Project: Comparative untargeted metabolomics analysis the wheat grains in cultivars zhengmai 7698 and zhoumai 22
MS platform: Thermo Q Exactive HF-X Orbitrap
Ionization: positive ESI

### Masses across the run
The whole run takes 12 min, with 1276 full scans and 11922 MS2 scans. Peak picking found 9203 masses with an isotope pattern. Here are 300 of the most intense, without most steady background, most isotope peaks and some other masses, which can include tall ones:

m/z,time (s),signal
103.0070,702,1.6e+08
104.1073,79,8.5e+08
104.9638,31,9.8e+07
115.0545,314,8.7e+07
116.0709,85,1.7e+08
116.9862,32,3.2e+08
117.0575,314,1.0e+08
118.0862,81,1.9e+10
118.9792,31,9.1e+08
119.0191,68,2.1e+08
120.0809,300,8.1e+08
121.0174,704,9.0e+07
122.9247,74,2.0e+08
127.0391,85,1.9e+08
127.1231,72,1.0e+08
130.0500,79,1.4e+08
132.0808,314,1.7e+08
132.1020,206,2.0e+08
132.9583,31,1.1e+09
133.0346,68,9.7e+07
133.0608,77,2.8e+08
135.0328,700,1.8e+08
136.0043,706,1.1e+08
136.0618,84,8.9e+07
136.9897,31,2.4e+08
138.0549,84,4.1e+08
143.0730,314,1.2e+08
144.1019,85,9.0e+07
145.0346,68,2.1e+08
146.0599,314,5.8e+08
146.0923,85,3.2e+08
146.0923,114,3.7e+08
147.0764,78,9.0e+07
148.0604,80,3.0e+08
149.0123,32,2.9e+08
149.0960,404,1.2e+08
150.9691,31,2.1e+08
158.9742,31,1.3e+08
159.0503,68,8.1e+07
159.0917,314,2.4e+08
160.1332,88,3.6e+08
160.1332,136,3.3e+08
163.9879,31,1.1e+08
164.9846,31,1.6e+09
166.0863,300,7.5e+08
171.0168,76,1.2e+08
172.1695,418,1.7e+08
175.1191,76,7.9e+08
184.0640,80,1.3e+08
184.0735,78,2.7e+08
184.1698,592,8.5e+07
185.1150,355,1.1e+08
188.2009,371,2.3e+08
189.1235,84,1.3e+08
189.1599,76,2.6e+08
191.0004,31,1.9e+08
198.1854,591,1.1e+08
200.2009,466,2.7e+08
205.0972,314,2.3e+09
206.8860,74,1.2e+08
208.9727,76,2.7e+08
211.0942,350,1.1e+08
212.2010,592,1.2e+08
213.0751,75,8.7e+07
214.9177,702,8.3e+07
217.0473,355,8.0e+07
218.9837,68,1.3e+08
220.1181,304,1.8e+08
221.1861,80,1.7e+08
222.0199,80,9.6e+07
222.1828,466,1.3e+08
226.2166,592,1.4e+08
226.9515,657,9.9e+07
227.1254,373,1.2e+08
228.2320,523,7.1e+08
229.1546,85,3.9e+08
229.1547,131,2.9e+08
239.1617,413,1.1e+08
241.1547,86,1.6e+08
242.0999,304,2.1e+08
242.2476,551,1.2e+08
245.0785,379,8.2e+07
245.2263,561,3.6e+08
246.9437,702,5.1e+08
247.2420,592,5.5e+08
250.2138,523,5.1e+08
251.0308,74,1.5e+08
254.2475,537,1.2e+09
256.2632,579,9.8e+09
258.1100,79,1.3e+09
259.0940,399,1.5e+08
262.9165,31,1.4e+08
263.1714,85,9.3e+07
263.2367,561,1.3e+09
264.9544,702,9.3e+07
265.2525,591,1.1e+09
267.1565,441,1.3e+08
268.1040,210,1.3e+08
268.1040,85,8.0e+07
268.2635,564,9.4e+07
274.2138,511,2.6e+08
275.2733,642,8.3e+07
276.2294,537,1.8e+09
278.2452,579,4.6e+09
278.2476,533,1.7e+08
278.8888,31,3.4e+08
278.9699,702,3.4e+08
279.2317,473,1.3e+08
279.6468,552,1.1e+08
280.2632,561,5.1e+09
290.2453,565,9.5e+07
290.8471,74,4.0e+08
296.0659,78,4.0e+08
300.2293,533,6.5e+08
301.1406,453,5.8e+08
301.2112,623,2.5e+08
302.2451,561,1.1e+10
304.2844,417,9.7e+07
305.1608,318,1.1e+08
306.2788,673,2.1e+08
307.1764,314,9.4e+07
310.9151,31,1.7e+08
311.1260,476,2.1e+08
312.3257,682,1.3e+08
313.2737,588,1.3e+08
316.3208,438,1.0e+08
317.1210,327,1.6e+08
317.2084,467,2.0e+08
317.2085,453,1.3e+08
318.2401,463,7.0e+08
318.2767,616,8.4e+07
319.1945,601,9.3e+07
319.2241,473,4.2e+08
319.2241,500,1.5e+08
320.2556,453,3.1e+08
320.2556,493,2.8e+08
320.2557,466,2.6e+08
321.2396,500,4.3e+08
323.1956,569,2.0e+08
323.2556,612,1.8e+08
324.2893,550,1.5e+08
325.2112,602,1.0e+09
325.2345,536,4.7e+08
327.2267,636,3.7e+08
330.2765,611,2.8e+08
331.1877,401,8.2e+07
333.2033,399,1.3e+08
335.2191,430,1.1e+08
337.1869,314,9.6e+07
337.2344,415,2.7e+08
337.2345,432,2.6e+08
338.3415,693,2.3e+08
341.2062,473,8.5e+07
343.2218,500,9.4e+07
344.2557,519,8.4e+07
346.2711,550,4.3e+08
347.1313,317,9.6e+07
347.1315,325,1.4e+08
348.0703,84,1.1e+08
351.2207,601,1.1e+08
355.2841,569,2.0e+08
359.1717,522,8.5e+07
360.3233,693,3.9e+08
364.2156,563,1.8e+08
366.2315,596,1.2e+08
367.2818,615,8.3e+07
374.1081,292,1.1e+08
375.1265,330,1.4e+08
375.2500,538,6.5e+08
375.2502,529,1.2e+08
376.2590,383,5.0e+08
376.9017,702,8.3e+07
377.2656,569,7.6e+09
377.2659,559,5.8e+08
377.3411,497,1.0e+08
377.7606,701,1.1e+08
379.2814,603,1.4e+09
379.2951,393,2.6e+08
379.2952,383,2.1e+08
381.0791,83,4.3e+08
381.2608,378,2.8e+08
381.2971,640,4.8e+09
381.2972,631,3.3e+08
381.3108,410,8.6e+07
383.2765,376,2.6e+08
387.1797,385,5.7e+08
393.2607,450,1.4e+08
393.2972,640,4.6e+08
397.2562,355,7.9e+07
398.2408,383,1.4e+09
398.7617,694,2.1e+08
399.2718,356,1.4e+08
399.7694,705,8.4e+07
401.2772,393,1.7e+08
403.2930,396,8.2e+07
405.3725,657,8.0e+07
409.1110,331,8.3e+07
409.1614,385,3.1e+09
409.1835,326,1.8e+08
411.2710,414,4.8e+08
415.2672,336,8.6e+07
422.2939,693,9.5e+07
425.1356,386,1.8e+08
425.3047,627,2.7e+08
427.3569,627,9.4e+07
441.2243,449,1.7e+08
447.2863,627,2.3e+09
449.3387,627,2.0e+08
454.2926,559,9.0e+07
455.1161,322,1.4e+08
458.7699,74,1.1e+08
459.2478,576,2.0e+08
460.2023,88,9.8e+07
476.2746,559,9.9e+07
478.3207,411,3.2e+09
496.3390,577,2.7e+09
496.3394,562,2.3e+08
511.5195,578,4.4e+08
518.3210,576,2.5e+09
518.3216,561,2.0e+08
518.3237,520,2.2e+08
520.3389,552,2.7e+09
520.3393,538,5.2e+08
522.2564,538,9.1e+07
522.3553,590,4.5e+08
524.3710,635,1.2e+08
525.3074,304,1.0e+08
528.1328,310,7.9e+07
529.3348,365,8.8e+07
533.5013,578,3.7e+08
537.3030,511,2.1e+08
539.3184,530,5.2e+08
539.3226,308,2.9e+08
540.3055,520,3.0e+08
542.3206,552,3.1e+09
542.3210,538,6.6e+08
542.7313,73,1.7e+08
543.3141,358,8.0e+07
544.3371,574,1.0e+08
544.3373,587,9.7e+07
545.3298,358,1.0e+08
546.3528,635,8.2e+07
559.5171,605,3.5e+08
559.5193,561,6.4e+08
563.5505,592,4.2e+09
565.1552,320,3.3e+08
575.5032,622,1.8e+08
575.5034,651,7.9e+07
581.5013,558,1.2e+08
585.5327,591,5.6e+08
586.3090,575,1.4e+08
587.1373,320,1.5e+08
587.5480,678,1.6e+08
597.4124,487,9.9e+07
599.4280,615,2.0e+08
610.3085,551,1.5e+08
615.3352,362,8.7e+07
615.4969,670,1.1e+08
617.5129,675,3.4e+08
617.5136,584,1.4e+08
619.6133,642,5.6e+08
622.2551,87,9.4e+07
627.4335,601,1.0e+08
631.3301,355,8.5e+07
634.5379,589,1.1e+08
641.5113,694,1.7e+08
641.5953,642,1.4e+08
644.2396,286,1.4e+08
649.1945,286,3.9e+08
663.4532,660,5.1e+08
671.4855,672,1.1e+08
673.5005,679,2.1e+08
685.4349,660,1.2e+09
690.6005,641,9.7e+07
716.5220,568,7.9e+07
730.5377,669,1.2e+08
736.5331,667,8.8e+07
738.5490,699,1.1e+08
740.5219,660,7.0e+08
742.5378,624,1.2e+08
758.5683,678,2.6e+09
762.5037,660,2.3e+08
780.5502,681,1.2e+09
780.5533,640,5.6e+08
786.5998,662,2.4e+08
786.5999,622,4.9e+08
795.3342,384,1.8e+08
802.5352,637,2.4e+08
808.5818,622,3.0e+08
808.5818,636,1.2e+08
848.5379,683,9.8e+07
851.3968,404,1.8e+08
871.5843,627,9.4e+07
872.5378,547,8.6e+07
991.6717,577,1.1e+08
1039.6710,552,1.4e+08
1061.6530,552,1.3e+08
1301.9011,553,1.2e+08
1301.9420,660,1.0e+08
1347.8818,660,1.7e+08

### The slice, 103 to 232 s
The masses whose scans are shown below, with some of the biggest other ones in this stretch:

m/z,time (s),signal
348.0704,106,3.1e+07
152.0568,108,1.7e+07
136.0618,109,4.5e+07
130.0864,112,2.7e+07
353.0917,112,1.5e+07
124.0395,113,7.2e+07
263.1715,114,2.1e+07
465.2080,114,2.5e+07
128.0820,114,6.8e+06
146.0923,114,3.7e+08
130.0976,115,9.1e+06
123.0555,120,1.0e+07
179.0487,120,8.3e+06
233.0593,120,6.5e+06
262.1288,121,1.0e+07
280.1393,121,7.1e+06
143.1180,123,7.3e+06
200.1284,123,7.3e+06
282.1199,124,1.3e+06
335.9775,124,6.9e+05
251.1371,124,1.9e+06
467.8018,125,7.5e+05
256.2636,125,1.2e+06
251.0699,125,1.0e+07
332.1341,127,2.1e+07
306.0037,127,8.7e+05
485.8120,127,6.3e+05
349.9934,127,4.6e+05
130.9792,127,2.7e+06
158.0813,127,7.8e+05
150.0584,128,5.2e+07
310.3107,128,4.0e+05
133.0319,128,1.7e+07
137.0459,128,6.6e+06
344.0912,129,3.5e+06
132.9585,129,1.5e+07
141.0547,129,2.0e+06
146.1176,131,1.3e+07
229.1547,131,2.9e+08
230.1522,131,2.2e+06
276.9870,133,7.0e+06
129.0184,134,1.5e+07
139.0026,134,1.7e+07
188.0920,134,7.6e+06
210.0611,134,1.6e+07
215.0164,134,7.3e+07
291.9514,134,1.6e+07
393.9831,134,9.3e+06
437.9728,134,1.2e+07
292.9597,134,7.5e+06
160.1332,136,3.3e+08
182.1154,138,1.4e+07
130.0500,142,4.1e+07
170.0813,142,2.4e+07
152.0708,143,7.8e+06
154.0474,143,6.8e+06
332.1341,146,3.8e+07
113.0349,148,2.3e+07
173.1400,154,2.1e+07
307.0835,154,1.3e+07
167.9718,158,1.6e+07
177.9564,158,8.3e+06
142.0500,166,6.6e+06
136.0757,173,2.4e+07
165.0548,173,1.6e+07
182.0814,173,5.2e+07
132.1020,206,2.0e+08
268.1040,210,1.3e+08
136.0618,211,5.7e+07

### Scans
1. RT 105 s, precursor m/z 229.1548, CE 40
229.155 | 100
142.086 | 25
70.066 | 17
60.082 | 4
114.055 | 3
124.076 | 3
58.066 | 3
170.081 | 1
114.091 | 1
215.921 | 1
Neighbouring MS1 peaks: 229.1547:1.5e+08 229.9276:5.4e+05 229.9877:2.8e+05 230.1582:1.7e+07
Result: Likely Tmap, CC(C(=O)N1CCCC1C(=O)[O-])[N+](C)(C)C (C11H21N2O3, [M]+). Class: Carboxylic acids and derivatives.
Ranked candidates for C11H20N2O3 [M]+: Tmap, CC(C(=O)N1CCCC1C(=O)[O-])[N+](C)(C)C: 0.70 | none of these: 0.30

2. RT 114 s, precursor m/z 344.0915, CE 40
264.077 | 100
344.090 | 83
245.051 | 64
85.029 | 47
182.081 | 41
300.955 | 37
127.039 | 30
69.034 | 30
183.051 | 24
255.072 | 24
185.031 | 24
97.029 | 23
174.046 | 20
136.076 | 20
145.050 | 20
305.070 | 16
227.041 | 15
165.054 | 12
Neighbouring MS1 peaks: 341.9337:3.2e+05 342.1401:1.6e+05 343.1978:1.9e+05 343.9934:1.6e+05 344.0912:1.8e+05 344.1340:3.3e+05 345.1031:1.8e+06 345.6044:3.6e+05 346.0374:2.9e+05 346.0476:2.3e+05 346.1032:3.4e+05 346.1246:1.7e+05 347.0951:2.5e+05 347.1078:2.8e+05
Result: Low-mass fragments fit 145.050 C6H9O4+, 127.039 C6H7O3+, 97.029 C5H5O2+, 85.029 C4H5O2+, 69.034 C4H5O+. The spectrum may be mixed.

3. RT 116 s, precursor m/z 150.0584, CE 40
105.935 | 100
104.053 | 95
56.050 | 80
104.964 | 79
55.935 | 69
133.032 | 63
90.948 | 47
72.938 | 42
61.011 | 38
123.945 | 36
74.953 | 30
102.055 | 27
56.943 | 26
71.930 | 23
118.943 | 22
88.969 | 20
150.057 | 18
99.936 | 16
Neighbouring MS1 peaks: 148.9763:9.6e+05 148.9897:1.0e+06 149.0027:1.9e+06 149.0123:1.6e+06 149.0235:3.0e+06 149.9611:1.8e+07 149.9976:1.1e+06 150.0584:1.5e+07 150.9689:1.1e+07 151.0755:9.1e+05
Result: Neutral losses: NH3 to 133.032, CH2O2 to 104.053. Ion formula C5H12NO2S+; adduct and structure open. Some main peaks are unassigned, so the spectrum may be mixed. The spectrum may be mixed.

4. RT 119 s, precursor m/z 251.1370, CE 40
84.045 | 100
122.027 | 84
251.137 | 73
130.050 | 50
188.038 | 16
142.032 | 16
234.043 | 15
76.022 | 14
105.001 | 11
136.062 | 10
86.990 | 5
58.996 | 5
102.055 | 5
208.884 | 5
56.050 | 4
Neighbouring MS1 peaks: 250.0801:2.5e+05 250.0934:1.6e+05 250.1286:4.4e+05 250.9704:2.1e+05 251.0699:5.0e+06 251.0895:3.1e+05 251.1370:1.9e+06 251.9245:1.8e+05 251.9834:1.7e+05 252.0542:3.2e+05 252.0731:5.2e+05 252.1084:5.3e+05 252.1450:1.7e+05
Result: Ion formula C11H20N2NaO3+; adduct and structure open. This ion alone may not settle the call. The spectrum may be mixed.

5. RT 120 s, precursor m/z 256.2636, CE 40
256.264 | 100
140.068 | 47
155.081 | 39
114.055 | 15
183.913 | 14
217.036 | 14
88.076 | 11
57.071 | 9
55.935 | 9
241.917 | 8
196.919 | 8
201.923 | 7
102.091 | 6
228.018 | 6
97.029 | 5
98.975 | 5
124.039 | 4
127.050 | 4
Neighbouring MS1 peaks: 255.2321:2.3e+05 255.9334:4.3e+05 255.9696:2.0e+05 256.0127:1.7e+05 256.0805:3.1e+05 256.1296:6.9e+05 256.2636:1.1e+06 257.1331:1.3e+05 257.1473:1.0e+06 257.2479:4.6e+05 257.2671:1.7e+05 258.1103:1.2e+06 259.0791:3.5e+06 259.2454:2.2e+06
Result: Best ion formula, uncertain: C16H34NO+. This spectrum alone may not be enough to confirm it. The spectrum may be mixed.

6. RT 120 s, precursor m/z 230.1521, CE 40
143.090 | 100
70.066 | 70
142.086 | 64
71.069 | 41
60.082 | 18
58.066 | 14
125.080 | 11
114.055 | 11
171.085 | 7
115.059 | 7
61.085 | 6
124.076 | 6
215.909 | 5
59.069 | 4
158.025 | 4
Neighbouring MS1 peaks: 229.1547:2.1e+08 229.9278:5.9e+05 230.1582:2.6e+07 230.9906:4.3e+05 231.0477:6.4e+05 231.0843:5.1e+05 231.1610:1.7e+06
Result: Low-mass fragments fit 124.076 C7H10NO+, 114.055 C5H8NO2+, 70.066 C4H8N+, 60.082 C3H10N+, 58.066 C3H8N+. The spectrum may be mixed.

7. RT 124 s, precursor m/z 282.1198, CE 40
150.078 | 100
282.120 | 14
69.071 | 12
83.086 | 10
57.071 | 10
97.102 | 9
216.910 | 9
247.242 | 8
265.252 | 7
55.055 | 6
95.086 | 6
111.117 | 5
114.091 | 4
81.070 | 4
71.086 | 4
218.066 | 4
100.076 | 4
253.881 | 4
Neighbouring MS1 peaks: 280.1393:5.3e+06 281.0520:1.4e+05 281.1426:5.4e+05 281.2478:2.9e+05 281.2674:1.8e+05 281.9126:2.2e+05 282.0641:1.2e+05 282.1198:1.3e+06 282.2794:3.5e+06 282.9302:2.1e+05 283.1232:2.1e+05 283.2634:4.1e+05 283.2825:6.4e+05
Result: Neutral losses: C5H8O4 to 150.078. Best ion formula, uncertain: C11H16N5O4+. The spectrum may be mixed.

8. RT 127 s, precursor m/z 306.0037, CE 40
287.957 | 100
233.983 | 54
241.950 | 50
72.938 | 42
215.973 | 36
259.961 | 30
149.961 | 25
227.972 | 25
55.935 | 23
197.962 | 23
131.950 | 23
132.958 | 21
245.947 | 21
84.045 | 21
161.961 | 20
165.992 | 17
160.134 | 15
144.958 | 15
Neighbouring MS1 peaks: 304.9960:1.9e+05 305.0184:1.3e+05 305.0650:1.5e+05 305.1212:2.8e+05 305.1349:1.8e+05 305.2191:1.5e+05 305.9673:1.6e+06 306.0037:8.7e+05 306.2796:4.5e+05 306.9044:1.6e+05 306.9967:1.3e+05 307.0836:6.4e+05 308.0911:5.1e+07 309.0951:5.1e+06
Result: Reads as inorganic or metal-containing ion. The spectrum may be mixed.

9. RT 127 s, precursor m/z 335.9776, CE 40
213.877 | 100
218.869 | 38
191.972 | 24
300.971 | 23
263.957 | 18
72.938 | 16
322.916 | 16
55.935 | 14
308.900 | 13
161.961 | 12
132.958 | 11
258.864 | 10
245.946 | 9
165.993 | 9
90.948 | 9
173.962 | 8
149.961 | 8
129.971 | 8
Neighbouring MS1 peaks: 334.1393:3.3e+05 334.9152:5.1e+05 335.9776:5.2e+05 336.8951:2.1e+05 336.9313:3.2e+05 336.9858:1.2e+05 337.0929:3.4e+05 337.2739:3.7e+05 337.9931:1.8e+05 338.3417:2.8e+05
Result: Reads as inorganic or metal-containing ion.

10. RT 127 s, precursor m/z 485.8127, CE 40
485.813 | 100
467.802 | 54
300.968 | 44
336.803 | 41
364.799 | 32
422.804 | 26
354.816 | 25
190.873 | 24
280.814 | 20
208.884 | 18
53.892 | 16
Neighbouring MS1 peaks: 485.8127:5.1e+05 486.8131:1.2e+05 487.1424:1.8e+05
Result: Reads as inorganic or metal-containing ion.

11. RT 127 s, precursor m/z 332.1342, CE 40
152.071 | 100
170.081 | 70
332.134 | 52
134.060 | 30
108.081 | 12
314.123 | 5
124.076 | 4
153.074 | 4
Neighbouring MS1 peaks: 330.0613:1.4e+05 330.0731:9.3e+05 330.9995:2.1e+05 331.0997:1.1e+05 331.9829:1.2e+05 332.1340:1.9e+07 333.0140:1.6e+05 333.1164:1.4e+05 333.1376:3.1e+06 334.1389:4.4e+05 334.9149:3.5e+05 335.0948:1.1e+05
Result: Neutral losses: C6H10O5 to 170.081, C6H12O6 to 152.071. Best ion formula, uncertain: C14H22NO8+.

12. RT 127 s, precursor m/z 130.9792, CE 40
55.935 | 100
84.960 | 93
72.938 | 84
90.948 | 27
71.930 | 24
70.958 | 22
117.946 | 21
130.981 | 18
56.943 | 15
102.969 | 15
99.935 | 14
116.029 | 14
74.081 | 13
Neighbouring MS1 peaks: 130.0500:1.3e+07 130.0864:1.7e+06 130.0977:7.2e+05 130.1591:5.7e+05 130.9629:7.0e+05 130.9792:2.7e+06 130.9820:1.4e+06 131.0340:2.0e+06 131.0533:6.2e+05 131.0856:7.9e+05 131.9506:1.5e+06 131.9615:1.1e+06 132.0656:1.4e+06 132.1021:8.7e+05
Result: Reads as inorganic or metal-containing ion. The spectrum may be mixed.

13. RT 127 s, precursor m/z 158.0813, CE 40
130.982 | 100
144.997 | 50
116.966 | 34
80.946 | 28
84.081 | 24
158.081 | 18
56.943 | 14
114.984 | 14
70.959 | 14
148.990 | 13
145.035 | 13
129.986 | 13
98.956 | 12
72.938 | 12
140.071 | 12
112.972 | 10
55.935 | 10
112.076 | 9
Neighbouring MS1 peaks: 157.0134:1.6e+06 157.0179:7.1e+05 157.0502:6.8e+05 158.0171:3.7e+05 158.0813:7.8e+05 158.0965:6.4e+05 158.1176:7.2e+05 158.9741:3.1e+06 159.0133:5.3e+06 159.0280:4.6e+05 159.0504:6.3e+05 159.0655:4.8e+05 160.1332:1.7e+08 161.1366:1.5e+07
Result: Likely formula C7H11NO3 ([M+H]+, ion C7H12NO3+). Some main peaks are unassigned, so the spectrum may be mixed. The spectrum may be mixed.

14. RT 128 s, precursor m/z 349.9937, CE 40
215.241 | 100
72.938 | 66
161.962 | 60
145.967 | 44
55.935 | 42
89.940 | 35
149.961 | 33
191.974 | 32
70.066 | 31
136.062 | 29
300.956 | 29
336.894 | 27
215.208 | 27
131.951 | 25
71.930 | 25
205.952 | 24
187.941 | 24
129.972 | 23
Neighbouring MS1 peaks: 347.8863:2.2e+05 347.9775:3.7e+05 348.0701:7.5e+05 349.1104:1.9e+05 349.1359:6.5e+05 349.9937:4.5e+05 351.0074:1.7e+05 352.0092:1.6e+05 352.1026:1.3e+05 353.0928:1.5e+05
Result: Reads as inorganic or metal-containing ion.

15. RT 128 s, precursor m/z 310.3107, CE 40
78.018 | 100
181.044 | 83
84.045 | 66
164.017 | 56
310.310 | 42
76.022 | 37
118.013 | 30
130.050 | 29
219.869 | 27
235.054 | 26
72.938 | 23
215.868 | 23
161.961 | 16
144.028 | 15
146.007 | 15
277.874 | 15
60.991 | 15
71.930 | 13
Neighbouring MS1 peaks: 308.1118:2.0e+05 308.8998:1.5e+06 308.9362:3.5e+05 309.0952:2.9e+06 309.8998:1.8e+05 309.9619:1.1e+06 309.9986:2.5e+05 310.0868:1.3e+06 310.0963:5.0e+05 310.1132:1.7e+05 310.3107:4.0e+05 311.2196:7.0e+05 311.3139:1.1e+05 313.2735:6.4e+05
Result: Best ion formula, uncertain: C20H40NO+. This spectrum alone may not be enough to confirm it. Some main peaks are unassigned, so the spectrum may be mixed. The spectrum may be mixed.

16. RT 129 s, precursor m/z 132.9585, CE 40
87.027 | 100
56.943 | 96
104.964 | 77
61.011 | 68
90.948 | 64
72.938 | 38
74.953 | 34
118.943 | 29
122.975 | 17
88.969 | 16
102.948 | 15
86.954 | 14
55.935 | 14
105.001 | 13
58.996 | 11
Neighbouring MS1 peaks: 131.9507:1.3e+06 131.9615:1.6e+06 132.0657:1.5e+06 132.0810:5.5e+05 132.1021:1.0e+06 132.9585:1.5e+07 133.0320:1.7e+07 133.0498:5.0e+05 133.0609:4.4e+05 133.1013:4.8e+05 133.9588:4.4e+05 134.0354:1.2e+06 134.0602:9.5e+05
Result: Reads as inorganic or metal-containing ion. The spectrum may be mixed.

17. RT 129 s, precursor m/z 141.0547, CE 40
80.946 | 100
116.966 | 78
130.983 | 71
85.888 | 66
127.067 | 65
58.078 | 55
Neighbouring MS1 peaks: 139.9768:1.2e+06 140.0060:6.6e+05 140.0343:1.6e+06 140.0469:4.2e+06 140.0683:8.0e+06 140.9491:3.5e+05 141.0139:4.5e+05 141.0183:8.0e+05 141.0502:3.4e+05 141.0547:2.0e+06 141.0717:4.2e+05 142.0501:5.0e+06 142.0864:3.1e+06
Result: Best ion formula, uncertain: C7H9O3+. This ion alone may not settle the call. Some main peaks are unassigned, so the spectrum may be mixed. The spectrum may be mixed.

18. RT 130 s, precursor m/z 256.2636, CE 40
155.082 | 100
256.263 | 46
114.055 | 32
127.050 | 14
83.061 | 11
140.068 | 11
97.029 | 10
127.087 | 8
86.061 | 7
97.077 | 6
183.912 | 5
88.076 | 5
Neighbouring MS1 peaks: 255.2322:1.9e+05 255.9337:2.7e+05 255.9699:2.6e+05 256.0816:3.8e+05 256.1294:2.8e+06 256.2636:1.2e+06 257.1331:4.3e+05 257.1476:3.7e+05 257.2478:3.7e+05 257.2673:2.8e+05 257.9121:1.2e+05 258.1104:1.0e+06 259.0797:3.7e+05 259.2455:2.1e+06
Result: Best ion formula, uncertain: C16H34NO+. A better scan would help confirm this. Some main peaks are unassigned, so the spectrum may be mixed. The spectrum may be mixed.

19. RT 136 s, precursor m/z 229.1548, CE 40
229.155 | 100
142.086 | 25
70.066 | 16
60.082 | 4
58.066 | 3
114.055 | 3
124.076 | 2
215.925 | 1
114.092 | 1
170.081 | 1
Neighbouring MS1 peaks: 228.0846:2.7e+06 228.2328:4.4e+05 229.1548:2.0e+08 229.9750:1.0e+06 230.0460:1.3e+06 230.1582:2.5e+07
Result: Likely Tmap, CC(C(=O)N1CCCC1C(=O)[O-])[N+](C)(C)C (C11H21N2O3, [M]+). Class: Carboxylic acids and derivatives.
Ranked candidates for C11H20N2O3 [M]+: Tmap, CC(C(=O)N1CCCC1C(=O)[O-])[N+](C)(C)C: 0.70 | none of these: 0.30

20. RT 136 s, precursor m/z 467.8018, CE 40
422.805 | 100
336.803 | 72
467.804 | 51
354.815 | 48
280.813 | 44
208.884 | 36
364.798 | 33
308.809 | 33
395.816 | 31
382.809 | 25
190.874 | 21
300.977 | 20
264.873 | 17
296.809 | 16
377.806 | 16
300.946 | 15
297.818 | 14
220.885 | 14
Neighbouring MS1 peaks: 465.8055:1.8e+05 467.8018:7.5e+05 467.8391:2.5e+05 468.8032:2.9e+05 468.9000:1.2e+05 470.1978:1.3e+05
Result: Reads as inorganic or metal-containing ion.

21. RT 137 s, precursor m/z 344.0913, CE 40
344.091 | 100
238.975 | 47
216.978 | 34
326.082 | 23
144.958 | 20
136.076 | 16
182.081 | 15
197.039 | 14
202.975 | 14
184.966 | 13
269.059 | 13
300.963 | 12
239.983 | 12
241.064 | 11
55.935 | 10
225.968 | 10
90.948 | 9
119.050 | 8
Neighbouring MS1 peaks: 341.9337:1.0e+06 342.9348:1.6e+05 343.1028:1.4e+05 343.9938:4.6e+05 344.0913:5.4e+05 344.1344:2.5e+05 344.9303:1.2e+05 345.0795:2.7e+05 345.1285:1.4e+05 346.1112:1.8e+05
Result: Neutral losses: H2O to 326.082. Best ion formula, uncertain: C13H18N3O6S+. A better scan would help confirm this. The spectrum may be mixed.

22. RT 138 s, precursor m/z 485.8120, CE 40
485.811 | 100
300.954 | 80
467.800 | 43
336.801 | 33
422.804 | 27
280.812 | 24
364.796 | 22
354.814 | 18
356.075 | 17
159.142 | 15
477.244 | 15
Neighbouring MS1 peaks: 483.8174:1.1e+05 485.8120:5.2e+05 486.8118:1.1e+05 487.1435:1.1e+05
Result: Reads as inorganic or metal-containing ion.

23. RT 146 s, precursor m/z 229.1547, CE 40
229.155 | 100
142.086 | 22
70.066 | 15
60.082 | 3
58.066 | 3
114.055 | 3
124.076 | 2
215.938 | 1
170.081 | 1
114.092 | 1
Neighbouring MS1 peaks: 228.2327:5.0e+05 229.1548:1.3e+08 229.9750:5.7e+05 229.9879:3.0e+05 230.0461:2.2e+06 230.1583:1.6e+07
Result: Likely Tmap, CC(C(=O)N1CCCC1C(=O)[O-])[N+](C)(C)C (C11H21N2O3, [M]+). Class: Carboxylic acids and derivatives.
Ranked candidates for C11H20N2O3 [M]+: Tmap, CC(C(=O)N1CCCC1C(=O)[O-])[N+](C)(C)C: 0.71 | none of these: 0.29

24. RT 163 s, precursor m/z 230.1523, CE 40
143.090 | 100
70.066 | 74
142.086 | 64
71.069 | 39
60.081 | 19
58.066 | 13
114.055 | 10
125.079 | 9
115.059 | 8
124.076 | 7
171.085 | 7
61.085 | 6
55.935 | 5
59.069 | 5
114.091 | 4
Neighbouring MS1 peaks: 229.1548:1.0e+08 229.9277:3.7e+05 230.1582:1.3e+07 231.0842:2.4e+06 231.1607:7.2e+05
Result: Low-mass fragments fit 124.076 C7H10NO+, 70.066 C4H8N+, 60.081 C3H10N+, 58.066 C3H8N+. The spectrum may be mixed.

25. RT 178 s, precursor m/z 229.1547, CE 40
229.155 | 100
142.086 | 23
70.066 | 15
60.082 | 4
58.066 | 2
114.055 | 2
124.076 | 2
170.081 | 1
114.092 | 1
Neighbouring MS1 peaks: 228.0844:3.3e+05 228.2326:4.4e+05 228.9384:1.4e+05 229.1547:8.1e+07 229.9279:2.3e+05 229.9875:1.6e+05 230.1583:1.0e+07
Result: Likely Tmap, CC(C(=O)N1CCCC1C(=O)[O-])[N+](C)(C)C (C11H21N2O3, [M]+). Class: Carboxylic acids and derivatives.
Ranked candidates for C11H20N2O3 [M]+: Tmap, CC(C(=O)N1CCCC1C(=O)[O-])[N+](C)(C)C: 0.71 | none of these: 0.29

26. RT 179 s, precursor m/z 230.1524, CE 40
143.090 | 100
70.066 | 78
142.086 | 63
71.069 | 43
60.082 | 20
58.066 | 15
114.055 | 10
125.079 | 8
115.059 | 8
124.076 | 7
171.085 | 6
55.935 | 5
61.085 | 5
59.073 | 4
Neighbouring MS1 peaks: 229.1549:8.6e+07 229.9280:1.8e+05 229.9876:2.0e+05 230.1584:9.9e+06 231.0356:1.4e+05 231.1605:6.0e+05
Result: Low-mass fragments fit 124.076 C7H10NO+, 70.066 C4H8N+, 60.082 C3H10N+, 58.066 C3H8N+. The spectrum may be mixed.

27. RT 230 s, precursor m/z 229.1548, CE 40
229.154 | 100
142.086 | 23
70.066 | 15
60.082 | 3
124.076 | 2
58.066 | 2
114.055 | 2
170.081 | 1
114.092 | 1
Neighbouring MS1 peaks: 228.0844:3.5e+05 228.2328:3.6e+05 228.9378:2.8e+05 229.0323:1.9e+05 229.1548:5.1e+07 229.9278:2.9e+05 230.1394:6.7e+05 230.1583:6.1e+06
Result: Likely Tmap, CC(C(=O)N1CCCC1C(=O)[O-])[N+](C)(C)C (C11H21N2O3, [M]+). Class: Carboxylic acids and derivatives.
Ranked candidates for C11H20N2O3 [M]+: Tmap, CC(C(=O)N1CCCC1C(=O)[O-])[N+](C)(C)C: 0.71 | none of these: 0.29

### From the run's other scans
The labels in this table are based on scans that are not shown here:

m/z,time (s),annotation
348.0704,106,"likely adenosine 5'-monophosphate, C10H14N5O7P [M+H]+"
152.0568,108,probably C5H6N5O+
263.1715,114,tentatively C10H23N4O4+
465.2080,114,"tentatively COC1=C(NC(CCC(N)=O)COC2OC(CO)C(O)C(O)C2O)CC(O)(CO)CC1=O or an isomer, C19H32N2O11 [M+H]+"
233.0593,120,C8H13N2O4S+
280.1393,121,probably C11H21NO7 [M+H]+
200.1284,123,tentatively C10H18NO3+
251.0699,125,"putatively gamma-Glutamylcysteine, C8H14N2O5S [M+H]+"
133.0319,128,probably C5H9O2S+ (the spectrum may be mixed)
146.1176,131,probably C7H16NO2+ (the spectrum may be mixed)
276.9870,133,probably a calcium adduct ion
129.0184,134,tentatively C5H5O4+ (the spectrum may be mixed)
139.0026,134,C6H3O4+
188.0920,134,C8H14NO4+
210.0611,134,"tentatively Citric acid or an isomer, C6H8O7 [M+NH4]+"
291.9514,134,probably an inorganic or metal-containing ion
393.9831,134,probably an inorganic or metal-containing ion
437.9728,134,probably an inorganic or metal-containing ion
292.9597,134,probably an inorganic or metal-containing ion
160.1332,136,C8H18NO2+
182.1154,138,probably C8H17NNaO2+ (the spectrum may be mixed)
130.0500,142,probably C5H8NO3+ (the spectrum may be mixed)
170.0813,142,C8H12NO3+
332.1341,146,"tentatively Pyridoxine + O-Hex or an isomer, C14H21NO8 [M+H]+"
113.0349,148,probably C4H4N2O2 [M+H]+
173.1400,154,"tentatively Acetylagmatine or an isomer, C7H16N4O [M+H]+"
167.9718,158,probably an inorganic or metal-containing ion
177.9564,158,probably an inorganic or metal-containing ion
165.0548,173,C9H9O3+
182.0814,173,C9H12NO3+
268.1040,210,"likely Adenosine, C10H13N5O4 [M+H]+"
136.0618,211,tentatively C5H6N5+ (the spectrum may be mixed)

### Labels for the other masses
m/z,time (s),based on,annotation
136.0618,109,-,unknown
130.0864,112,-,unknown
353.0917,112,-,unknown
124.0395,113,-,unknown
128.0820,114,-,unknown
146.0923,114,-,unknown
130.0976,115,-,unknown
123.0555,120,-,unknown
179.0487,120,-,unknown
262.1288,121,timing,probably [M+H-H2O]+ of the molecule that gives 280.1393 (C11H21NO7)
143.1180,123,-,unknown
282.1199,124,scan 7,tentatively C11H16N5O4+ (the spectrum may be mixed)
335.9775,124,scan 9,probably an inorganic or metal-containing ion
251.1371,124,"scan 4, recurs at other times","probably C11H20N2NaO3+ (the spectrum may be mixed) (perhaps background, or a peak's tail)"
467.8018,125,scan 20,probably an inorganic or metal-containing ion
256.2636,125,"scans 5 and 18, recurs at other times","tentatively C16H34NO+ (the spectrum may be mixed) (perhaps background, or a peak's tail)"
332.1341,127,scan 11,tentatively C14H22NO8+
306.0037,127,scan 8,probably an inorganic or metal-containing ion
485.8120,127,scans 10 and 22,probably an inorganic or metal-containing ion
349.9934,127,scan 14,probably an inorganic or metal-containing ion
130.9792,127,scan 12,probably an inorganic or metal-containing ion
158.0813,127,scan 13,probably C7H11NO3 [M+H]+ (the spectrum may be mixed)
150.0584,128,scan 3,probably C5H12NO2S+ (the spectrum may be mixed)
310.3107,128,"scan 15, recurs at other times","tentatively C20H40NO+ (the spectrum may be mixed) (perhaps background, or a peak's tail)"
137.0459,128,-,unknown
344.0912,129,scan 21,tentatively C13H18N3O6S+ (the spectrum may be mixed)
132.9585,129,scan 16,probably an inorganic or metal-containing ion
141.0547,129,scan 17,tentatively C7H9O3+ (the spectrum may be mixed)
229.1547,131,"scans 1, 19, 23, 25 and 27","likely Tmap, C11H21N2O3 [M]+"
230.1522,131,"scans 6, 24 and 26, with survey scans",probably an isotope peak of 229.1547
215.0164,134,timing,probably [M+Na]+ of the molecule that gives 210.0611 (tentatively Citric acid or an isomer)
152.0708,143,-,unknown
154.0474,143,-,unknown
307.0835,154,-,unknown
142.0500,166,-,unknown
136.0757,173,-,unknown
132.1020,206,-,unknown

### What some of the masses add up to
- At 121 s, 2 masses probably come from one molecule, C11H21NO7: 280.1393 [M+H]+ and 262.1288 [M+H-H2O]+.
- At 134 s, 2 masses probably come from one molecule, tentatively Citric acid or an isomer (C6H8O7): 210.0611 [M+NH4]+ and 215.0164 [M+Na]+.